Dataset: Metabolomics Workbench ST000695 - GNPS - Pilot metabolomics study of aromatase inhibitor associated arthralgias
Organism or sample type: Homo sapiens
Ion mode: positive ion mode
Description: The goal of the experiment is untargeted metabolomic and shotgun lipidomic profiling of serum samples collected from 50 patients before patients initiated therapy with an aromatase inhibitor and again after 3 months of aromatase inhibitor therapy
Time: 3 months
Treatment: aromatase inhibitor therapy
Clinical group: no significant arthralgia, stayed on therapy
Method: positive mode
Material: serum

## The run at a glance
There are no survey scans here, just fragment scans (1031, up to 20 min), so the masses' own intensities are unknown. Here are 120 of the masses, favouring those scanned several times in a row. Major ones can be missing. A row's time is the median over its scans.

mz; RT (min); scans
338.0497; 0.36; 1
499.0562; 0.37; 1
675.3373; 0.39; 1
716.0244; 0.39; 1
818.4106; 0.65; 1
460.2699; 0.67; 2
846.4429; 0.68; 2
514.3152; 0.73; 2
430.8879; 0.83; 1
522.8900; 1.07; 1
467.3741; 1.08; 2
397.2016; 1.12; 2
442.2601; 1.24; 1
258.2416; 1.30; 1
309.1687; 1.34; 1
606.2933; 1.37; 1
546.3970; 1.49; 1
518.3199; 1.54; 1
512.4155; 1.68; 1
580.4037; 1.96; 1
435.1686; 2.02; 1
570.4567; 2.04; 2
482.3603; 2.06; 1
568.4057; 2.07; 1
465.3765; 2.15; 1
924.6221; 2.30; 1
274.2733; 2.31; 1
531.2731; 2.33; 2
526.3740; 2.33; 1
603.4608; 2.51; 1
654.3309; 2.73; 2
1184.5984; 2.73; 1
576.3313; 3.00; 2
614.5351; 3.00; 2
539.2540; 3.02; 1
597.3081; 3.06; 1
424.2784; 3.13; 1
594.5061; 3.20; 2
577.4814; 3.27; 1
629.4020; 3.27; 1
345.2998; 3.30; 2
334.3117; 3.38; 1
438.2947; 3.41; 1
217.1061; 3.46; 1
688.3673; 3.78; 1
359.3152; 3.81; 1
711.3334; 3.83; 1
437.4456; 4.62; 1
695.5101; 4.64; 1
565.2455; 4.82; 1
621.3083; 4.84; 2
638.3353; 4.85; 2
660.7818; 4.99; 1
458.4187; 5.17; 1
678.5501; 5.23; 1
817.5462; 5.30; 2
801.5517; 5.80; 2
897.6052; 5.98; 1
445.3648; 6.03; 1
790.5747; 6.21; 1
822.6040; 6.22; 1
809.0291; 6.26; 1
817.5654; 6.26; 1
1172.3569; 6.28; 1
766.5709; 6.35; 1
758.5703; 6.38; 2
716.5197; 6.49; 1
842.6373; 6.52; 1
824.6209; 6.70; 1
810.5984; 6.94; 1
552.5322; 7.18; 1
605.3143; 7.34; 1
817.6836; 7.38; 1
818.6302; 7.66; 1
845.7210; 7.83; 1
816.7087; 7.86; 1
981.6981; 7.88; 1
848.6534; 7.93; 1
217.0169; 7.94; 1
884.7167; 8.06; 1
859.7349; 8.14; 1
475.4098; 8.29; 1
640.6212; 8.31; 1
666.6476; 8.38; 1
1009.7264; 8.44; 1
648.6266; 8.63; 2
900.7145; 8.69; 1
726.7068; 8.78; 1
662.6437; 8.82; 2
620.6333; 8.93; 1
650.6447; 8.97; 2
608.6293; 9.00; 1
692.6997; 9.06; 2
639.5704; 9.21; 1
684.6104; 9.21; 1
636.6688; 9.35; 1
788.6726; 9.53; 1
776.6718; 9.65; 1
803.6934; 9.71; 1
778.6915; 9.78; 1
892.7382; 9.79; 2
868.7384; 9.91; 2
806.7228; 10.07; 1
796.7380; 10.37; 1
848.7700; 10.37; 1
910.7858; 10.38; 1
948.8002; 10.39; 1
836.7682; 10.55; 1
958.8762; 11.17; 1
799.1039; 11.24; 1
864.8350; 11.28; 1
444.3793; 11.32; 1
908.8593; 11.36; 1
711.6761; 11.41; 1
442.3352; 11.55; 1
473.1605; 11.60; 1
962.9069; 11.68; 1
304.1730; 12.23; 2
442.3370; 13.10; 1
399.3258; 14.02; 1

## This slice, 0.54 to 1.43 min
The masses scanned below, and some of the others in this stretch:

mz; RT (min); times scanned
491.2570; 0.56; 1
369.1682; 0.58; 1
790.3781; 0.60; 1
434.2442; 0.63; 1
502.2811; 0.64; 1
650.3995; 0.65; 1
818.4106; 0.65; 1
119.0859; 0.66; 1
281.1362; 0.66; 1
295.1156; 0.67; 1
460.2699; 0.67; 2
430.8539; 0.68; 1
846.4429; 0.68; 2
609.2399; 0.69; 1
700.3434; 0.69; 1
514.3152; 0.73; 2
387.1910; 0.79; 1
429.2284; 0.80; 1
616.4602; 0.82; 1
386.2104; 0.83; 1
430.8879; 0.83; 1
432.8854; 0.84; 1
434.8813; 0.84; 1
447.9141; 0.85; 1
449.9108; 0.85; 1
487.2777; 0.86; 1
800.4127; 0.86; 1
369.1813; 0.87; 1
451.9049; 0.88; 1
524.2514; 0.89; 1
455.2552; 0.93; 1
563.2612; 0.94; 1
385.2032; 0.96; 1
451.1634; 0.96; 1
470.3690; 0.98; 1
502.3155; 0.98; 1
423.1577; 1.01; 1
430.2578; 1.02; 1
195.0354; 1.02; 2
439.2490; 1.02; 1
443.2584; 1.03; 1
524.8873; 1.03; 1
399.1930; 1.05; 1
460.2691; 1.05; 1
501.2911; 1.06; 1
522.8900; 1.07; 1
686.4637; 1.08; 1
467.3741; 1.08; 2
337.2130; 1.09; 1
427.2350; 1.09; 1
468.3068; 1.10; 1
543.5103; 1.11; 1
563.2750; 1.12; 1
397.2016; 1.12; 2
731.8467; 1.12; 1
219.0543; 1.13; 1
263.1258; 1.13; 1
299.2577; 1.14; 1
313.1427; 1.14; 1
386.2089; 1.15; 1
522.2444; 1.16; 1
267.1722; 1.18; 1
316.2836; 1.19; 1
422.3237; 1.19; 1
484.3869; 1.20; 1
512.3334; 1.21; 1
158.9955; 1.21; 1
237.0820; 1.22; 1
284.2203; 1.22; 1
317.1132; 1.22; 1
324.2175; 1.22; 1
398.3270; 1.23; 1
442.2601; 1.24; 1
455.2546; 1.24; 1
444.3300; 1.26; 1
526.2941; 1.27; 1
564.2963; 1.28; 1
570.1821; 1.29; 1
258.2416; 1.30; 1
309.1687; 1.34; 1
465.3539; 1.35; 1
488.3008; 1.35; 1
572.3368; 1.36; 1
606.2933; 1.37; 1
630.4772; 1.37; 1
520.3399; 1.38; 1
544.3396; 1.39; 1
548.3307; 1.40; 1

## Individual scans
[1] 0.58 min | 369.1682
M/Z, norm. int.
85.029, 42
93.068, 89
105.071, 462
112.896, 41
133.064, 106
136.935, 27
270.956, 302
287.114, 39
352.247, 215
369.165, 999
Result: Low-mass fragments fit 105.071 C8H9+, 85.029 C4H5O2+.

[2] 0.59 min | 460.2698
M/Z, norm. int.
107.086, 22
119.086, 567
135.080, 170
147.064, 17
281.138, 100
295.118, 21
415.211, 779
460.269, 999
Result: Tentative composition C26H38NO6+.
Peak formulas, by exact mass:
460.269 = C26H38NO6+ precursor
415.211 = C24H31O6+ (C2H7N lost)
281.138 = C15H21O5+
135.080 = C9H11O+
119.086 = C9H11+

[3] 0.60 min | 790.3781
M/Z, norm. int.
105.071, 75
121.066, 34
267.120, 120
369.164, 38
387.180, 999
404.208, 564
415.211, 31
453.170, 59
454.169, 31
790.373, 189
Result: Tentative composition C44H56NO12+. This ion alone may not settle the call.
Peak formulas, by exact mass:
790.373 = C44H56NO12+ precursor
453.170 = C29H25O5+
404.208 = C22H30NO6+
387.180 = C22H27O6+
267.120 = C21H15+
105.071 = C8H9+

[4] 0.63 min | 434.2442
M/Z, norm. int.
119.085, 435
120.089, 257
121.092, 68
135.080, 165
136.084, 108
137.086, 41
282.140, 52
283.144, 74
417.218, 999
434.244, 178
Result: Ranked ion formulas (unconfirmed): C26H32N3O3+ 0.78. Top candidate: [M+H]+ of C26H31N3O3. Assuming C26H32N3O3+: assigned product ions: 417.218 C26H29N2O3+, 283.144 C17H19N2O2+, 135.080 C9H11O+, 119.085 C9H11+. Mass differences fit NH3 to 417.218.

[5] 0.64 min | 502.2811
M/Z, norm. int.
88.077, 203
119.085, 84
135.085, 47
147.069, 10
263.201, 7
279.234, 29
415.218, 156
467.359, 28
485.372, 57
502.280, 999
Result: Ranked ion formulas (unconfirmed): C25H44NO7S+ 0.20. Low-mass fragments fit 88.077 C4H10NO+.

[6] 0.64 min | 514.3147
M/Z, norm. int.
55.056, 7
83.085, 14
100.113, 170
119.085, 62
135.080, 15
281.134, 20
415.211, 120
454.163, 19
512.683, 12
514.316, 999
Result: Ranked ion formulas (unconfirmed): C30H44NO6+ 0.41. Low-mass fragments fit 100.113 C6H14N+, 83.085 C6H11+.

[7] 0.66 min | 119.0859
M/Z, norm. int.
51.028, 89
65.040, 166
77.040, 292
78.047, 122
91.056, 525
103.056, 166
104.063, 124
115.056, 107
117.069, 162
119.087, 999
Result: The ion is C9H11+.

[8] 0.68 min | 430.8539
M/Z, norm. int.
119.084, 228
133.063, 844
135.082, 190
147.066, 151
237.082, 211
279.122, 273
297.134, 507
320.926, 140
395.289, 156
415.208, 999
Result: Low-mass fragments fit 135.082 C9H11O+.

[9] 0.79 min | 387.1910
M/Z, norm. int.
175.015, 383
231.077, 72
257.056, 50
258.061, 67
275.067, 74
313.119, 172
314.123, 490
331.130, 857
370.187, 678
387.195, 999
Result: Mass differences fit C4H8 to 331.130.

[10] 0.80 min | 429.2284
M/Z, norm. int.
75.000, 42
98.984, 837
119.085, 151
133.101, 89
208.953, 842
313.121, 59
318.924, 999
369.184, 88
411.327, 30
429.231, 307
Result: Tentative composition C25H33O6+. This scan alone may not settle the call. Some main peaks are unassigned, so the spectrum may be mixed.

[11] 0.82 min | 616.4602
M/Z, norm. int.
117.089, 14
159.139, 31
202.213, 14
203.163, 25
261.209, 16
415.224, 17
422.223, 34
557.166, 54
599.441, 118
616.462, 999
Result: Tentatively PPG (10), CC(O)COC(C)COC(C)COC(C)COC(C)COC(C)COC(C)COC(C)COC(C)COC(C)CO (C30H62O11, [M+NH4]+). Likely class: Organooxygen compounds. This scan alone may not settle the call.
Peak formulas, by exact mass:
616.462 = C30H66NO11+ precursor
599.441 = C30H63O11+ (NH3 lost)
203.163 = C11H23O3+
159.139 = C9H19O2+
Chance of each structure for C30H62O11 [M+NH4]+:
PPG (10), CC(O)COC(C)COC(C)COC(C)COC(C)COC(C)COC(C)COC(C)COC(C)COC(C)CO: 0.58
CC(O)COC(C)COC(C)COC(C)COC(C)COCC(C)OCC(C)OCC(C)OCC(C)OCC(C)O: 0.09
not listed: 0.33

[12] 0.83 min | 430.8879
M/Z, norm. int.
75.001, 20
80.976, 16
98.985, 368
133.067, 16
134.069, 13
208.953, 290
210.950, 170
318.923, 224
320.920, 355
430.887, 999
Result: Likely inorganic or metal-containing ion.

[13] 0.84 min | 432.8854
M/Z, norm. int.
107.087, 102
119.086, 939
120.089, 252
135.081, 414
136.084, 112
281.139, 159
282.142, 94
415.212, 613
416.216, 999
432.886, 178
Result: Low-mass fragments fit 119.086 C9H11+, 107.087 C8H11+.

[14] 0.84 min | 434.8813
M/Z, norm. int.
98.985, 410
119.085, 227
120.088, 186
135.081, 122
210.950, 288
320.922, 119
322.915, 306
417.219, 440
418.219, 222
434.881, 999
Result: Likely inorganic or metal-containing ion. This scan alone may not settle the call.

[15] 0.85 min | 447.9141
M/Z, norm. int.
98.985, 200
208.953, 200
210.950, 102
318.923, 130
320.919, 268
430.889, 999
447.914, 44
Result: Likely inorganic or metal-containing ion.

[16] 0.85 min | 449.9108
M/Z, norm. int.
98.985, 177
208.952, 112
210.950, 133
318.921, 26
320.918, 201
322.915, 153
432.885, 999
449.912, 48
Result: Likely inorganic or metal-containing ion.

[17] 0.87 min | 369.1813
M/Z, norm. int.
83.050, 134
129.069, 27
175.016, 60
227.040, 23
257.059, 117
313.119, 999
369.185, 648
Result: Tentative composition C21H25N2O4+.
Peak formulas, by exact mass:
369.185 = C21H25N2O4+ precursor
313.119 = C17H17N2O4+ (C4H8 lost)
83.050 = C5H7O+

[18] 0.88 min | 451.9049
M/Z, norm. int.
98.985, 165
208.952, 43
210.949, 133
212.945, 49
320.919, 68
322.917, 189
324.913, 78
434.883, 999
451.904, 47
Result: Likely inorganic or metal-containing ion.

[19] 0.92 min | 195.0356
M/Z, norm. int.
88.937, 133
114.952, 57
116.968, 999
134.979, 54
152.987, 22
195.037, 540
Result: Likely inorganic or metal-containing ion.

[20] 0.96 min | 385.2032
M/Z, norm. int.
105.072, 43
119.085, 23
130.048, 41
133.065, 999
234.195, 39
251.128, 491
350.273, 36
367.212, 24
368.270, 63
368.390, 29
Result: Ion C23H29O5+, likely [M+H]+ of C23H28O5; structure open.
Peak formulas, by exact mass:
251.128 = C14H19O4+
133.065 = C9H9O+

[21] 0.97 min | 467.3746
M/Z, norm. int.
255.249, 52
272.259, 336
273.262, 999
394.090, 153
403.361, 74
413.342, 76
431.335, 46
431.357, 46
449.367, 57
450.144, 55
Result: Tentative composition C28H51O5+. This scan alone may not settle the call.

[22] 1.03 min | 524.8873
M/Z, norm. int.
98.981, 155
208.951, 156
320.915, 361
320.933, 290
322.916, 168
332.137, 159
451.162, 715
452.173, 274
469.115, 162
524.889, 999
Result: Likely inorganic or metal-containing ion. This scan alone may not settle the call.

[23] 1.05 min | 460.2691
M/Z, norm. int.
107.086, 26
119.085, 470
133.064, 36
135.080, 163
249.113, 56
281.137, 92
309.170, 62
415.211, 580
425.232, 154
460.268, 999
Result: Tentative composition C26H38NO6+.
Peak formulas, by exact mass:
460.268 = C26H38NO6+ precursor
425.232 = C26H33O5+ (H2O + NH3 lost)
415.211 = C24H31O6+ (C2H7N lost)
309.170 = C17H25O5+
281.137 = C15H21O5+
249.113 = C14H17O4+
135.080 = C9H11O+
133.064 = C9H9O+
119.085 = C9H11+
107.086 = C8H11+

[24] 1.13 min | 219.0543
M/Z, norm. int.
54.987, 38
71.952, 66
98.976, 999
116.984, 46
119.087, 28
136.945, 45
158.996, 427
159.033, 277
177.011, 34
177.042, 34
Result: Likely metal adduct ion.

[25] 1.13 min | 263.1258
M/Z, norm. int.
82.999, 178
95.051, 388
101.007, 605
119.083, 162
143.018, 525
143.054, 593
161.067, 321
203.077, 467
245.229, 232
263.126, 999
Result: Low-mass fragments fit 95.051 C6H7O+.

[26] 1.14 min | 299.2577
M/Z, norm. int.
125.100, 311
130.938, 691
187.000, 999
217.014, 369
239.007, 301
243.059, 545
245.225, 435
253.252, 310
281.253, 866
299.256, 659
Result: Ion C18H35O3+, likely [M+H]+ of C18H34O3; structure open. Some main peaks are unassigned, so the spectrum may be mixed.

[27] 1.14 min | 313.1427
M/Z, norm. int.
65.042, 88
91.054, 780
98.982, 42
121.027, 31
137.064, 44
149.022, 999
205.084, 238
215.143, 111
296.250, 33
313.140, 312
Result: The ion is C19H21O4+. This scan alone may not settle the call.

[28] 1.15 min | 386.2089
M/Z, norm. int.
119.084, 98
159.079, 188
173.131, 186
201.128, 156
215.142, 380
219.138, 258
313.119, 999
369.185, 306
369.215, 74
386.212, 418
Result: Mass differences fit NH3 to 369.185.

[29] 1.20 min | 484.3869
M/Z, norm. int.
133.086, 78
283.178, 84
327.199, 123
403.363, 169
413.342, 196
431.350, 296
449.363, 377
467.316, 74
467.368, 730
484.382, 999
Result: Not annotated.

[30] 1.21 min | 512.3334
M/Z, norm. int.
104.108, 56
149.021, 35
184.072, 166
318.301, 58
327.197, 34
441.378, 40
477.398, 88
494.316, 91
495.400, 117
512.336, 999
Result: Tentative composition C24H51NO8P+.

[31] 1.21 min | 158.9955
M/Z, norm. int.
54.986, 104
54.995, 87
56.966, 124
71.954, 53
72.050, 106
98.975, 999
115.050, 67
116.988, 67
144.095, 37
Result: Likely inorganic or metal-containing ion.

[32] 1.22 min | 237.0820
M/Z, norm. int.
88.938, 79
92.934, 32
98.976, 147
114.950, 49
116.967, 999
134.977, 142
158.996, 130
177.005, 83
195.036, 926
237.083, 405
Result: Likely inorganic or metal-containing ion.

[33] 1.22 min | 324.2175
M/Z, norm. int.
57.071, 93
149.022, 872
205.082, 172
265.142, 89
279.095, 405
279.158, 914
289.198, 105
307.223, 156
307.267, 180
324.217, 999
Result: Tentative composition C18H30NO4+. This scan alone may not settle the call.

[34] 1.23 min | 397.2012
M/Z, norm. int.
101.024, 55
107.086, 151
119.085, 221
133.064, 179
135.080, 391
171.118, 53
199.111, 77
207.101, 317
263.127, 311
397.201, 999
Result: Tentative composition C24H29O5+.
Peak formulas, by exact mass:
397.201 = C24H29O5+ precursor
263.127 = C15H19O4+
207.101 = C12H15O3+
199.111 = C14H15O+
171.118 = C13H15+
135.080 = C9H11O+
133.064 = C9H9O+
119.085 = C9H11+
107.086 = C8H11+
101.024 = C4H5O3+
Chance of each structure for C24H30O6 [M+H-H2O]+:
Dimethyldibenzylidene sorbitol, Cc1ccc(C2OC3COC(c4ccc(C)c(C)c4)OC3C(C(O)CO)O2)cc1C: 0.10
Cc1cc(C)cc(C2OC3COC(c4cc(C)cc(C)c4)OC3C(C(O)CO)O2)c1: 0.03
not listed: 0.87

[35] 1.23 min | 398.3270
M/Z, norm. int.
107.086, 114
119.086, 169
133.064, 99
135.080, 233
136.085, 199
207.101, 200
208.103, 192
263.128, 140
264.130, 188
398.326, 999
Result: Tentative composition C23H44NO4+.

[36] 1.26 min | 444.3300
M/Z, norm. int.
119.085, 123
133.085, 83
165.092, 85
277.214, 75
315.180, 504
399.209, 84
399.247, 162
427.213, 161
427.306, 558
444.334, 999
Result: [M+NH4]+ of C24H42O6, probably CC(C)(C)CC(C)(C)c1ccc(OCCOCCOCCOCCOCCO)cc1. Likely class: Benzene and substituted derivatives. This scan alone may not settle the call.
Peak formulas, by exact mass:
444.334 = C24H46NO6+ precursor
427.306 = C24H43O6+ (NH3 lost)
315.180 = C16H27O6+ (*c1ccc(OCCOCCOCCOCCOCCO)cc1)
165.092 = C10H13O2+
119.085 = C9H11+
Chance of each structure for C24H42O6 [M+NH4]+:
CC(C)(C)CC(C)(C)c1ccc(OCCOCCOCCOCCOCCO)cc1: 0.72
not listed: 0.28

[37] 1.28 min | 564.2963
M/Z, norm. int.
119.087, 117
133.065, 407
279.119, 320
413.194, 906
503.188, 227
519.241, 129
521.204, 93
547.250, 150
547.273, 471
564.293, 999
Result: Ion C33H42NO7+, likely [M+NH4]+ of C33H38O7; structure open.
Peak formulas, by exact mass:
564.293 = C33H42NO7+ precursor
547.273 = C33H39O7+ (NH3 lost)
519.241 = C31H35O7+ (C2H7N lost)
413.194 = C24H29O6+
279.119 = C22H15+
133.065 = C9H9O+
119.087 = C9H11+

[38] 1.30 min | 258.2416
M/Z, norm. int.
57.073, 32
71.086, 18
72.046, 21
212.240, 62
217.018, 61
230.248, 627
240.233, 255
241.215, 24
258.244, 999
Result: Ion C15H32NO2+, likely [M+H]+ of C15H31NO2; structure open.
Peak formulas, by exact mass:
258.244 = C15H32NO2+ precursor
240.233 = C15H30NO+ (H2O lost)
230.248 = C14H32NO+ (CO lost)

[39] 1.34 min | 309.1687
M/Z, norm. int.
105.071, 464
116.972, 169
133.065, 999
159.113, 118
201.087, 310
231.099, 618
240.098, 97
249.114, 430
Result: Ion C17H25O5+, likely [M+H]+ of C17H24O5; structure open.
Peak formulas, by exact mass:
249.114 = C14H17O4+ (C3H8O lost)
133.065 = C9H9O+
105.071 = C8H9+

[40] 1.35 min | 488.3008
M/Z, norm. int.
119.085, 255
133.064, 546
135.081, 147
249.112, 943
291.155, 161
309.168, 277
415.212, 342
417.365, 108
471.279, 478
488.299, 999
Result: Tentative composition C28H42NO6+.
Peak formulas, by exact mass:
488.299 = C28H42NO6+ precursor
471.279 = C28H39O6+ (NH3 lost)
415.212 = C24H31O6+ (C4H11N lost)
309.168 = C17H25O5+
249.112 = C14H17O4+
135.081 = C9H11O+
133.064 = C9H9O+
119.085 = C9H11+

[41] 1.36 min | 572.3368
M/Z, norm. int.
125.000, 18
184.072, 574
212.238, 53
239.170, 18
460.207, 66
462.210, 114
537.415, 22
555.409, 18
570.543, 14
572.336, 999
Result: Tentative composition C29H51NO8P+.
Peak formulas, by exact mass:
572.336 = C29H51NO8P+ precursor
460.207 = C21H35NO8P+
212.238 = C14H30N+
184.072 = C5H15NO4P+

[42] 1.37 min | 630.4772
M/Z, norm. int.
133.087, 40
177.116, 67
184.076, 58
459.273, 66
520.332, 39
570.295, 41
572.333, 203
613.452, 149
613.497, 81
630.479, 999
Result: Tentative composition C31H68NO11+.

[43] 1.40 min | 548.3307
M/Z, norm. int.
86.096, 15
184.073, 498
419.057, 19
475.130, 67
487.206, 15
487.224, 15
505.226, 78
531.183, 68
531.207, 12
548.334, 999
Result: Tentative composition C27H51NO8P+. This scan alone may not settle the call.
Peak formulas, by exact mass:
548.334 = C27H51NO8P+ precursor
184.073 = C5H15NO4P+

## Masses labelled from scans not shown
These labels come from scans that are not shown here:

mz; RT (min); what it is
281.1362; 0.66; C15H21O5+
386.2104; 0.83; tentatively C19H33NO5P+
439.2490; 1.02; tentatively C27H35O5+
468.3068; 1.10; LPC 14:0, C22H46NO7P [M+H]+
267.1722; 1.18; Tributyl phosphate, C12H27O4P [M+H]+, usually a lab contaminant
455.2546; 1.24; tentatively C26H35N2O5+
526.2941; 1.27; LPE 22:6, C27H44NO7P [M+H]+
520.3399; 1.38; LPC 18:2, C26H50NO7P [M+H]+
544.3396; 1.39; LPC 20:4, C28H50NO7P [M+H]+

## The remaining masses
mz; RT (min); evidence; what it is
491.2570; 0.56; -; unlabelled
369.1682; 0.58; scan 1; unlabelled
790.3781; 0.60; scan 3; tentatively C44H56NO12+
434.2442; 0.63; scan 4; unlabelled
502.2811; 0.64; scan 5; unlabelled
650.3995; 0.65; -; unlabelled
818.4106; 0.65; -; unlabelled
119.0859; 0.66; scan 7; probably C9H11+
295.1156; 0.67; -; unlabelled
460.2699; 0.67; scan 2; tentatively C26H38NO6+
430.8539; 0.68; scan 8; unlabelled
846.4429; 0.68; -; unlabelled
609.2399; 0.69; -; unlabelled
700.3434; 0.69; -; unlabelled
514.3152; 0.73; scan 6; unlabelled
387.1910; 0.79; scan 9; unlabelled
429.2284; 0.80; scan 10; tentatively C25H33O6+ (the spectrum may be mixed)
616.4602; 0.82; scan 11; tentatively PPG (10), C30H62O11 [M+NH4]+, usually a lab contaminant
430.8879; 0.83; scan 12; probably an inorganic or metal-containing ion
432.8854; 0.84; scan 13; unlabelled
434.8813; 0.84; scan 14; probably an inorganic or metal-containing ion
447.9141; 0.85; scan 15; probably an inorganic or metal-containing ion
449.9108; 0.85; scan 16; probably an inorganic or metal-containing ion
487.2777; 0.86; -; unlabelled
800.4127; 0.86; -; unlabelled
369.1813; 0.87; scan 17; tentatively C21H25N2O4+
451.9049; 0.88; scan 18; probably an inorganic or metal-containing ion
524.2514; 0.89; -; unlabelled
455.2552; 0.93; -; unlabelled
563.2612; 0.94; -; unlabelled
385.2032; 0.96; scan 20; probably C23H28O5 [M+H]+
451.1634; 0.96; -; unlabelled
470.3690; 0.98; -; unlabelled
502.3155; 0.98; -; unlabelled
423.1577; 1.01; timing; probably [M+K]+ of the molecule that gives 385.2032 (C23H28O5)
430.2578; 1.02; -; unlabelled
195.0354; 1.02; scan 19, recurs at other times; probably an inorganic or metal-containing ion (perhaps background, or a peak's tail)
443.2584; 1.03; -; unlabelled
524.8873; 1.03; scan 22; probably an inorganic or metal-containing ion
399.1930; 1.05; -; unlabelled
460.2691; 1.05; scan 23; tentatively C26H38NO6+
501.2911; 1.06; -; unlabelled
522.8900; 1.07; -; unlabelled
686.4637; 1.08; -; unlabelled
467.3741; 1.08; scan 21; tentatively C28H51O5+
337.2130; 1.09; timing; probably [M+K]+ of the molecule that gives 299.2577 (C18H34O3)
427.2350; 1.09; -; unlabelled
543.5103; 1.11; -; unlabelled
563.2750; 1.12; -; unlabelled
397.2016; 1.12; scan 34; tentatively C24H29O5+
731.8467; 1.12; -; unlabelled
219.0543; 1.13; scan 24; probably a metal adduct ion
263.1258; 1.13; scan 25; unlabelled
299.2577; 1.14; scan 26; probably C18H34O3 [M+H]+ (the spectrum may be mixed)
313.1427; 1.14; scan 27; probably C19H21O4+
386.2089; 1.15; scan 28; unlabelled
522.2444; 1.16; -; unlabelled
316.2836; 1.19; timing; probably [M+NH4]+ of the molecule that gives 299.2577 (C18H34O3)
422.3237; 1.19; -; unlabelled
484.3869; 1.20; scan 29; unlabelled
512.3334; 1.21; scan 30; tentatively C24H51NO8P+
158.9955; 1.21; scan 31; probably an inorganic or metal-containing ion
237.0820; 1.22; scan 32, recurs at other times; probably an inorganic or metal-containing ion (perhaps background, or a peak's tail)
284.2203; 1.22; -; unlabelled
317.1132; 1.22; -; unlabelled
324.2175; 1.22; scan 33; tentatively C18H30NO4+
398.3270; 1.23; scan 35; tentatively C23H44NO4+
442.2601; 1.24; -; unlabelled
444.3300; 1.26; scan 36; likely CC(C)(C)CC(C)(C)c1ccc(OCCOCCOCCOCCOCCO)cc1, C24H42O6 [M+NH4]+, usually a lab contaminant
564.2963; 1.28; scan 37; probably C33H38O7 [M+NH4]+
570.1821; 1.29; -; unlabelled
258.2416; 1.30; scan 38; probably C15H31NO2 [M+H]+
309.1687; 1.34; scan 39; probably C17H24O5 [M+H]+
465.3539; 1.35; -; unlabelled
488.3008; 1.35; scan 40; tentatively C28H42NO6+
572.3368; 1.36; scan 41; tentatively C29H51NO8P+
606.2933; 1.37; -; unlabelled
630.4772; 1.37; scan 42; tentatively C31H68NO11+
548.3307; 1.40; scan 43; tentatively C27H51NO8P+

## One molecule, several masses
- At 0.96 min, 2 masses probably come from one molecule, C23H28O5: 385.2032 [M+H]+ and 423.1577 [M+K]+.
- At 1.14 min, 3 masses probably come from one molecule, C18H34O3: 299.2577 [M+H]+, 316.2836 [M+NH4]+ and 337.2130 [M+K]+.